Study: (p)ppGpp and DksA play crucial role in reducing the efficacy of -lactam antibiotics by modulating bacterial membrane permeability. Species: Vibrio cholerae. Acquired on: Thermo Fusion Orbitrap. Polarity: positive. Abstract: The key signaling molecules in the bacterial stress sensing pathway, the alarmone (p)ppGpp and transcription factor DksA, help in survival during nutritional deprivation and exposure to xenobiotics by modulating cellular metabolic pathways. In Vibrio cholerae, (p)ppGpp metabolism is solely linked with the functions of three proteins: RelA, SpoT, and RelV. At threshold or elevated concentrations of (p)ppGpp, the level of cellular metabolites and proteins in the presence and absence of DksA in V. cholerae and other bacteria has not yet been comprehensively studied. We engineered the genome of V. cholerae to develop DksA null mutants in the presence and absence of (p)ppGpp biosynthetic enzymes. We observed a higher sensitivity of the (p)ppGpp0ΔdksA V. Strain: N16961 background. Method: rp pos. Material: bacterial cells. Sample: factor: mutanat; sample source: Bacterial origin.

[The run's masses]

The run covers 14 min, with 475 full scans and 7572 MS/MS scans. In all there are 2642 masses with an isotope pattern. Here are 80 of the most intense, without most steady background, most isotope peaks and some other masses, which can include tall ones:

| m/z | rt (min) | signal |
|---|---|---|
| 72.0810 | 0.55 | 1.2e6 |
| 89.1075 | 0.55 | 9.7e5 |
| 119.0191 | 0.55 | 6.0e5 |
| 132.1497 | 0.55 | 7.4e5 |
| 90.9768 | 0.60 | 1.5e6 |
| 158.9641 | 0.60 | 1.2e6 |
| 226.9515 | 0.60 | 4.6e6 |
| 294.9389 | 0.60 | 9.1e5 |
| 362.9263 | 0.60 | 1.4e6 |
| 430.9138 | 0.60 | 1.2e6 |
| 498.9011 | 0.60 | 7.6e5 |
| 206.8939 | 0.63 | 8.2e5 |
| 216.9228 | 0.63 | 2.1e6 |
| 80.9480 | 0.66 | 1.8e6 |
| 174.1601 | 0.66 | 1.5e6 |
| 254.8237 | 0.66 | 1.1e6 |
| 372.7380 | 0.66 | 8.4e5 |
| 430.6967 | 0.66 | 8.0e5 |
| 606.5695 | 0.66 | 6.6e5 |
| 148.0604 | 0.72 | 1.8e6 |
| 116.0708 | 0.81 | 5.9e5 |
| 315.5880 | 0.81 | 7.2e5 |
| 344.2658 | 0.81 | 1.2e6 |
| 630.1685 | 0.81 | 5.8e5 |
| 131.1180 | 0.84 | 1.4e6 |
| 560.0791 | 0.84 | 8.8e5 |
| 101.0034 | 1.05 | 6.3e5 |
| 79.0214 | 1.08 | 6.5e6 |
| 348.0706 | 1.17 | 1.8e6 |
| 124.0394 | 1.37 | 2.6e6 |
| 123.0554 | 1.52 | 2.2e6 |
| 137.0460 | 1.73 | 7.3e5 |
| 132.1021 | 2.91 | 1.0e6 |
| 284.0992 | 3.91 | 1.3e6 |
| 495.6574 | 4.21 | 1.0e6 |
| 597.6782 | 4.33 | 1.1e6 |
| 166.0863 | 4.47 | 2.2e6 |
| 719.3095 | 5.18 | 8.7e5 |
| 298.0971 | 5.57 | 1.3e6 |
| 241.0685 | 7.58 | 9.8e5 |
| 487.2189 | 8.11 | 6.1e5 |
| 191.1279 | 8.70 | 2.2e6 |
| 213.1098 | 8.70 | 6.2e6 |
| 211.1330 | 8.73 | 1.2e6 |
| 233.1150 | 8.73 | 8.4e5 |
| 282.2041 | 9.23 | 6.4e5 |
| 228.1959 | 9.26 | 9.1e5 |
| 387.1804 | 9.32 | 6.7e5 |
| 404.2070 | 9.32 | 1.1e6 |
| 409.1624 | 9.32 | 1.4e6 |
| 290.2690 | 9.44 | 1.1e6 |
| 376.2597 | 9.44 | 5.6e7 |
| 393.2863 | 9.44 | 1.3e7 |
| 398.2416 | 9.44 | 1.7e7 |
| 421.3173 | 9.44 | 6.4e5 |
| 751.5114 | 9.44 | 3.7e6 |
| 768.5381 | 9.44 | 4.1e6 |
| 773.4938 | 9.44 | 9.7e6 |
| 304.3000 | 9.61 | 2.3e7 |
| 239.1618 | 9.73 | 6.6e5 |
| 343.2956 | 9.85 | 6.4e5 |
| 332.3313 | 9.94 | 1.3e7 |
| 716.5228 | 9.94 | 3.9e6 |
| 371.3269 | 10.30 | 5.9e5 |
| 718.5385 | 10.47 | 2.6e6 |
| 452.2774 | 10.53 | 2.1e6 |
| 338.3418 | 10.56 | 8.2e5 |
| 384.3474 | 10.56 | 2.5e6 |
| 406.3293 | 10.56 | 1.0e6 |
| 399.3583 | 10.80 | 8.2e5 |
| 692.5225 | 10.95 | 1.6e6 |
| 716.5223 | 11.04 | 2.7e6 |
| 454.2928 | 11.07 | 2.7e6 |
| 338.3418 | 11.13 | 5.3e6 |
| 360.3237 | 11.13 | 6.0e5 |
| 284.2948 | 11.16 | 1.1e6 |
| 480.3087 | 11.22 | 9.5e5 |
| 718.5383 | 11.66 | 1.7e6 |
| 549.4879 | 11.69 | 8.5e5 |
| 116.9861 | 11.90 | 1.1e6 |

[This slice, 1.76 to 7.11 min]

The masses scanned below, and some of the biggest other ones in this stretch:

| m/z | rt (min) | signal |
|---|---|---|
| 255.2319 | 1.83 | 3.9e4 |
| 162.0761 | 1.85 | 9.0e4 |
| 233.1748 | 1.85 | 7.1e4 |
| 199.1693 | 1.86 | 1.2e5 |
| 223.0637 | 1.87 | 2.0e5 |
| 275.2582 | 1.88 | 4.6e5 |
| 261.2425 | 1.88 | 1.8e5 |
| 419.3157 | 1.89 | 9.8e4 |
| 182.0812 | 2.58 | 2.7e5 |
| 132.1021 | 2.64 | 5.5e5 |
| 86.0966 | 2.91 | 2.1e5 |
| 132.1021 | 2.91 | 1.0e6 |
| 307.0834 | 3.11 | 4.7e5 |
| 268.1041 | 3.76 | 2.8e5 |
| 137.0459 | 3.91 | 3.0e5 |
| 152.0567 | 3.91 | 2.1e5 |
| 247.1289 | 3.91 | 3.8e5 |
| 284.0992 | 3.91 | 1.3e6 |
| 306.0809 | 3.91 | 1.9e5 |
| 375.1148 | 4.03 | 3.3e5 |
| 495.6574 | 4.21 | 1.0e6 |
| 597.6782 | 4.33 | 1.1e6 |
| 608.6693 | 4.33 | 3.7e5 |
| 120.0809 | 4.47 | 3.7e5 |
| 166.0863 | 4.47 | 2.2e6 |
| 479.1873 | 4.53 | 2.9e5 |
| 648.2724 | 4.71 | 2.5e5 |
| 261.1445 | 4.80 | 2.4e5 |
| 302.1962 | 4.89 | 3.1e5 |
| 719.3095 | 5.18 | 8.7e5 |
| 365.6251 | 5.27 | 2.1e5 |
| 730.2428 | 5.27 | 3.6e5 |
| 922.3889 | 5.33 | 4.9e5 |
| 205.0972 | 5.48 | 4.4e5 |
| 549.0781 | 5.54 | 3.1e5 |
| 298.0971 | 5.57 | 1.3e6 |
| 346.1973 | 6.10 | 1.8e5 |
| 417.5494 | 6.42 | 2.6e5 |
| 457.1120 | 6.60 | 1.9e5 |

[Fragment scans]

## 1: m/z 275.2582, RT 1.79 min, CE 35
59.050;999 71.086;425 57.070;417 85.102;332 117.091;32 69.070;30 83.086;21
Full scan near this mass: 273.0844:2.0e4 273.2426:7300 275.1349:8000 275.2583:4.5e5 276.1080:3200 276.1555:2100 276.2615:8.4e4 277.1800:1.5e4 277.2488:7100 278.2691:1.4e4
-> C16H35O3+; most likely C16H34O3 as [M+H]+. No structure assigned. (p = 0.99).
Candidates for C16H34O3 [M+H]+, with the chance of each:
1-(1-decoxypropan-2-yloxy)propan-2-ol, CCCCCCCCCCOCC(C)OCC(C)O (11%)
CC(C)CCCC(C)CCOCC(C)OCC(C)O (in silico) (8%)
none of these (81%)

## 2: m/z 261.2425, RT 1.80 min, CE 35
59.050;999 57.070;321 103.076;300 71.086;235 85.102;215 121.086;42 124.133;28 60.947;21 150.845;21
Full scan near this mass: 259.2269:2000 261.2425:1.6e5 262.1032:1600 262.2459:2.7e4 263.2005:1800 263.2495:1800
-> C15H33O3+; most likely C15H32O3 as [M+H]+. No structure assigned. (p = 0.97).
Candidates for C15H32O3 [M+H]+, with the chance of each:
1-[2-(2-methoxyethoxy)ethoxy]decane, CCCCCCCCCCOCCOCCOC (45%)
none of these (55%)

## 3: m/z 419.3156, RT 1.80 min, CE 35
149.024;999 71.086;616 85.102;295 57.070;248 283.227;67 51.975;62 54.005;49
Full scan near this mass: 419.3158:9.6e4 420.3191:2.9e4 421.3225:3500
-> Ion C26H43O4+; neutral C26H42O4, RDBE 6; structure open.

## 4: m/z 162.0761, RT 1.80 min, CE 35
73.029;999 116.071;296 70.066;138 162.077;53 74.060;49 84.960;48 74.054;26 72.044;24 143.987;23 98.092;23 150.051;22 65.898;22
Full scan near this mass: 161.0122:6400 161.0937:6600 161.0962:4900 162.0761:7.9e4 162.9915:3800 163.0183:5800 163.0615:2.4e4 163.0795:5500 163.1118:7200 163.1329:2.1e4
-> Composition C6H12NO4+; not identified further. (p = 0.99)

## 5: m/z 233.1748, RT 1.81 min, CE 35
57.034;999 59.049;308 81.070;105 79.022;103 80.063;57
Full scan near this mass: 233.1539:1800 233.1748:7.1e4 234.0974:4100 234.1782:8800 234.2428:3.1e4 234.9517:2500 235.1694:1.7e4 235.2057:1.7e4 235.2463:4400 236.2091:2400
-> Composition C12H25O4+; not identified further. (p = 0.98).
Candidates, with the chance of each:
C=CCOCC(C)OCC(C)OCC(C)O as [M+H]+ (5%)
Tetrapropylene glycol, CC(O)COC(C)COC(C)COC(C)CO as [M+H-H2O]+ (5%)
none of these (90%)

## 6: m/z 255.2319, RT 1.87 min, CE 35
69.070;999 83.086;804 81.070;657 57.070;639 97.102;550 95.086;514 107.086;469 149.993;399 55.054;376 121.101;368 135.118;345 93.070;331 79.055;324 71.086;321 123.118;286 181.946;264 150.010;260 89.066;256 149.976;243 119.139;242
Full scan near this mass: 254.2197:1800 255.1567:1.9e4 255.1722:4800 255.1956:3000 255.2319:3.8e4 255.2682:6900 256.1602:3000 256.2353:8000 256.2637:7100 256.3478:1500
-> Composition C16H31O2+; not identified further. (p = 1.00)

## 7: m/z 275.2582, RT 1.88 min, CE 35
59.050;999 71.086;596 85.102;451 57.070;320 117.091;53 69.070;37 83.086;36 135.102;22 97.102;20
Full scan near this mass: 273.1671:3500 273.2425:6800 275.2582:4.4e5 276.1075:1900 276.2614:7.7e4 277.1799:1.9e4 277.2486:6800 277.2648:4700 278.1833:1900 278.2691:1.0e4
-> C16H35O3+; most likely C16H34O3 as [M+H]+. No structure assigned. (p = 0.99).
Candidates for C16H34O3 [M+H]+, with the chance of each:
1-(1-decoxypropan-2-yloxy)propan-2-ol, CCCCCCCCCCOCC(C)OCC(C)O (11%)
CC(C)CCCC(C)CCOCC(C)OCC(C)O (in silico) (8%)
none of these (81%)

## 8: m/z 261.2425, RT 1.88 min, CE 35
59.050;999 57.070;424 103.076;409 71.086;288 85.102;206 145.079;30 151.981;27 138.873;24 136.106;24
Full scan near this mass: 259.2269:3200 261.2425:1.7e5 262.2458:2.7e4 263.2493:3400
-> C15H33O3+; most likely C15H32O3 as [M+H]+. No structure assigned. (p = 0.97). Likely class: Organooxygen compounds.
Candidates for C15H32O3 [M+H]+, with the chance of each:
1-[2-(2-methoxyethoxy)ethoxy]decane, CCCCCCCCCCOCCOCCOC (45%)
none of these (55%)

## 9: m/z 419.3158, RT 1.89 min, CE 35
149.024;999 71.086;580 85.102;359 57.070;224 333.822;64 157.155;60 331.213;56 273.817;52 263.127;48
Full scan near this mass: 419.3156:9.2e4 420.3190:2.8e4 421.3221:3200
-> Level 4: C26H42O4 | [M+H]+.

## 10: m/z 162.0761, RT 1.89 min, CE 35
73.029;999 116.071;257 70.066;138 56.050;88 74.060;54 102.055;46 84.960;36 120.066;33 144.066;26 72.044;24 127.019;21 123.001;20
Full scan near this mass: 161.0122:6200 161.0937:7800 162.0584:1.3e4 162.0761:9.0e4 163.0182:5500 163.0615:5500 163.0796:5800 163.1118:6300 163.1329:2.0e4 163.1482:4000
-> Composition C6H12NO4+; not identified further. (p = 0.99)

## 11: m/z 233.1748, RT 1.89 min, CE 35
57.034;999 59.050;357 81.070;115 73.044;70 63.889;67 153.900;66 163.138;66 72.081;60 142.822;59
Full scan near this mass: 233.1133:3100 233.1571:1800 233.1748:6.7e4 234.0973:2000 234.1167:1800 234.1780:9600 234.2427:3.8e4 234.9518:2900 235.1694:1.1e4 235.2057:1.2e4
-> Composition C12H25O4+; not identified further. (p = 0.98).
Candidates, with the chance of each:
C=CCOCC(C)OCC(C)OCC(C)O as [M+H]+ (5%)
Tetrapropylene glycol, CC(O)COC(C)COC(C)COC(C)CO as [M+H-H2O]+ (5%)
none of these (90%)

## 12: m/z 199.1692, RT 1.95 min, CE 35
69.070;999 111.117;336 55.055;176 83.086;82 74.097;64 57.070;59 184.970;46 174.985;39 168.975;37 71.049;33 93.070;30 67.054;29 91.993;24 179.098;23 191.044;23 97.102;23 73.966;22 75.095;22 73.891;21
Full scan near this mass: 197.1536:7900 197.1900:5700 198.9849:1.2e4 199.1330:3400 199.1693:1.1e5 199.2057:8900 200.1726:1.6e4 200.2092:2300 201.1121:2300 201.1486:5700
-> C12H23O2+; most likely C12H22O2 as [M+H]+. No structure assigned. (p = 0.87)

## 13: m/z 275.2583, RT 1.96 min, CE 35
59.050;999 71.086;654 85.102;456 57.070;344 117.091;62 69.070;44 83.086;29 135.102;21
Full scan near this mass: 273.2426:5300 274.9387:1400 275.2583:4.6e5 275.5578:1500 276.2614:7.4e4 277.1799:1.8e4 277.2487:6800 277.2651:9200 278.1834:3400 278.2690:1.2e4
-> C16H35O3+; most likely C16H34O3 as [M+H]+. No structure assigned. (p = 0.99).
Candidates for C16H34O3 [M+H]+, with the chance of each:
1-(1-decoxypropan-2-yloxy)propan-2-ol, CCCCCCCCCCOCC(C)OCC(C)O (11%)
CC(C)CCCC(C)CCOCC(C)OCC(C)O (in silico) (8%)
none of these (81%)

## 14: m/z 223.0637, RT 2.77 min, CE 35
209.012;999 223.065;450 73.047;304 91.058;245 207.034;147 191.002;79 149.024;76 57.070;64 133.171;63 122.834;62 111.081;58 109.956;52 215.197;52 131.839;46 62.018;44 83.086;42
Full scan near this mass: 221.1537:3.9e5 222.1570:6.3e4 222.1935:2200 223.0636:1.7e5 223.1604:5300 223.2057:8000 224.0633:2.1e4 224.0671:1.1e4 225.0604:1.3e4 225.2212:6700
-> Reads as metal adduct ion. (p = 0.55)

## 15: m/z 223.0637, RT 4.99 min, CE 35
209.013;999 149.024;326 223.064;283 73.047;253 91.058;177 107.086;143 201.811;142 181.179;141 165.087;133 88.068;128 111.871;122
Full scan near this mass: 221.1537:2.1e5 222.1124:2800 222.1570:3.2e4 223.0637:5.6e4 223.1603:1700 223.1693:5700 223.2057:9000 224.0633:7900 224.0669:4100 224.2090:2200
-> Reads as metal adduct ion. (p = 0.55)

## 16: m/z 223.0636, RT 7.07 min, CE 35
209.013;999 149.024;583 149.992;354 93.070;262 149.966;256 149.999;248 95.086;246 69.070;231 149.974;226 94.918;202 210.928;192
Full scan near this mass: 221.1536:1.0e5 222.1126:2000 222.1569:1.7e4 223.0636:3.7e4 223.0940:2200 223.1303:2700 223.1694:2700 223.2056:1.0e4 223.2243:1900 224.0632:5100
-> By mass alone: 95.086 C7H11+, 93.070 C7H9+, 69.070 C5H9+. No formula scored well. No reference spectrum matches.

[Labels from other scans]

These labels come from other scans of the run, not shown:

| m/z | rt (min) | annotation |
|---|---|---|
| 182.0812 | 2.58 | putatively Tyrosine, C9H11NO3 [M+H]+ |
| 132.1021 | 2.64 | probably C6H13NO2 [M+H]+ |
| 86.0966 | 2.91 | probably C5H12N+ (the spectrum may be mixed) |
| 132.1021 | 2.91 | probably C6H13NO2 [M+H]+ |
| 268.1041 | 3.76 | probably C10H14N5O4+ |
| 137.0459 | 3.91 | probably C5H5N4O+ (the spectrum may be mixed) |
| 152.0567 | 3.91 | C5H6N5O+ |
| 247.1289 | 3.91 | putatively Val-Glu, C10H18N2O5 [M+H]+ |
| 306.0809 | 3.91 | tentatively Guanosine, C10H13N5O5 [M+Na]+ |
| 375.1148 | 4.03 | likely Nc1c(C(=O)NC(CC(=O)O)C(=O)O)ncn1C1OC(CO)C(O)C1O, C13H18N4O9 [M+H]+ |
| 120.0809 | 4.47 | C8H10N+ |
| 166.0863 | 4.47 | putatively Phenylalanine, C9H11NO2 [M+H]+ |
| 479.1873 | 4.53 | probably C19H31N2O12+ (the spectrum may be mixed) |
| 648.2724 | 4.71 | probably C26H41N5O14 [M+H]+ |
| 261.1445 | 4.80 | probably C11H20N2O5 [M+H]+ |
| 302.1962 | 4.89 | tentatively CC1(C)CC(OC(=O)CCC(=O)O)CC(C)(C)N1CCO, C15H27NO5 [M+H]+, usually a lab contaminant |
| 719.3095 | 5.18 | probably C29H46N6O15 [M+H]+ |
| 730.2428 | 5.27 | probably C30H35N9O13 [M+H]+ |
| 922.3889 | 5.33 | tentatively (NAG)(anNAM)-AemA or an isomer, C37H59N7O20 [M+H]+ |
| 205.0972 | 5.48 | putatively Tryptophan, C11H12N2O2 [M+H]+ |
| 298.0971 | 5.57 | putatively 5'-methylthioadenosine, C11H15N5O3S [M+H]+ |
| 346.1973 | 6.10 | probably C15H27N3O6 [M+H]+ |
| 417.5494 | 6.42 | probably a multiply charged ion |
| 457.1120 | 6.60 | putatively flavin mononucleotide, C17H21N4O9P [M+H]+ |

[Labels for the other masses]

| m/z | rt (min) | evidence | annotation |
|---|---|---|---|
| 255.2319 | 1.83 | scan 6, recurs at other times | C16H31O2+ (perhaps background, or a peak's tail) |
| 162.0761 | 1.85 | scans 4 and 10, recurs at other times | C6H12NO4+ (perhaps background, or a peak's tail) |
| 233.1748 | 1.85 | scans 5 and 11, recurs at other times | C12H25O4+ (perhaps background, or a peak's tail) |
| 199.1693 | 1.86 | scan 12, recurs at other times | probably C12H22O2 [M+H]+ (perhaps background, or a peak's tail) |
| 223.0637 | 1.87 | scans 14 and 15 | probably a metal adduct ion |
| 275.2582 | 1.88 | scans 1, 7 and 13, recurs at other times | probably C16H34O3 [M+H]+ (perhaps background, or a peak's tail) |
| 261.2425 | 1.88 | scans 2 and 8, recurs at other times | probably C15H32O3 [M+H]+ (perhaps background, or a peak's tail) |
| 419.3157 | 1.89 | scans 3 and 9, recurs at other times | probably C26H42O4 [M+H]+ (perhaps background, or a peak's tail) |
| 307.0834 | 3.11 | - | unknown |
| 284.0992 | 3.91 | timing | probably [M+H]+ of the molecule that gives 306.0809 (tentatively Guanosine) |
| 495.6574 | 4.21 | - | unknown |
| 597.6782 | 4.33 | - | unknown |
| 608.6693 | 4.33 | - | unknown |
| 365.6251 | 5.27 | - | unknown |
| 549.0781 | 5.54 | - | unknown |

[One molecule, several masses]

- At 3.91 min, 2 masses probably come from one molecule, tentatively Guanosine (C10H13N5O5): 306.0809 [M+Na]+ and 284.0992 [M+H]+.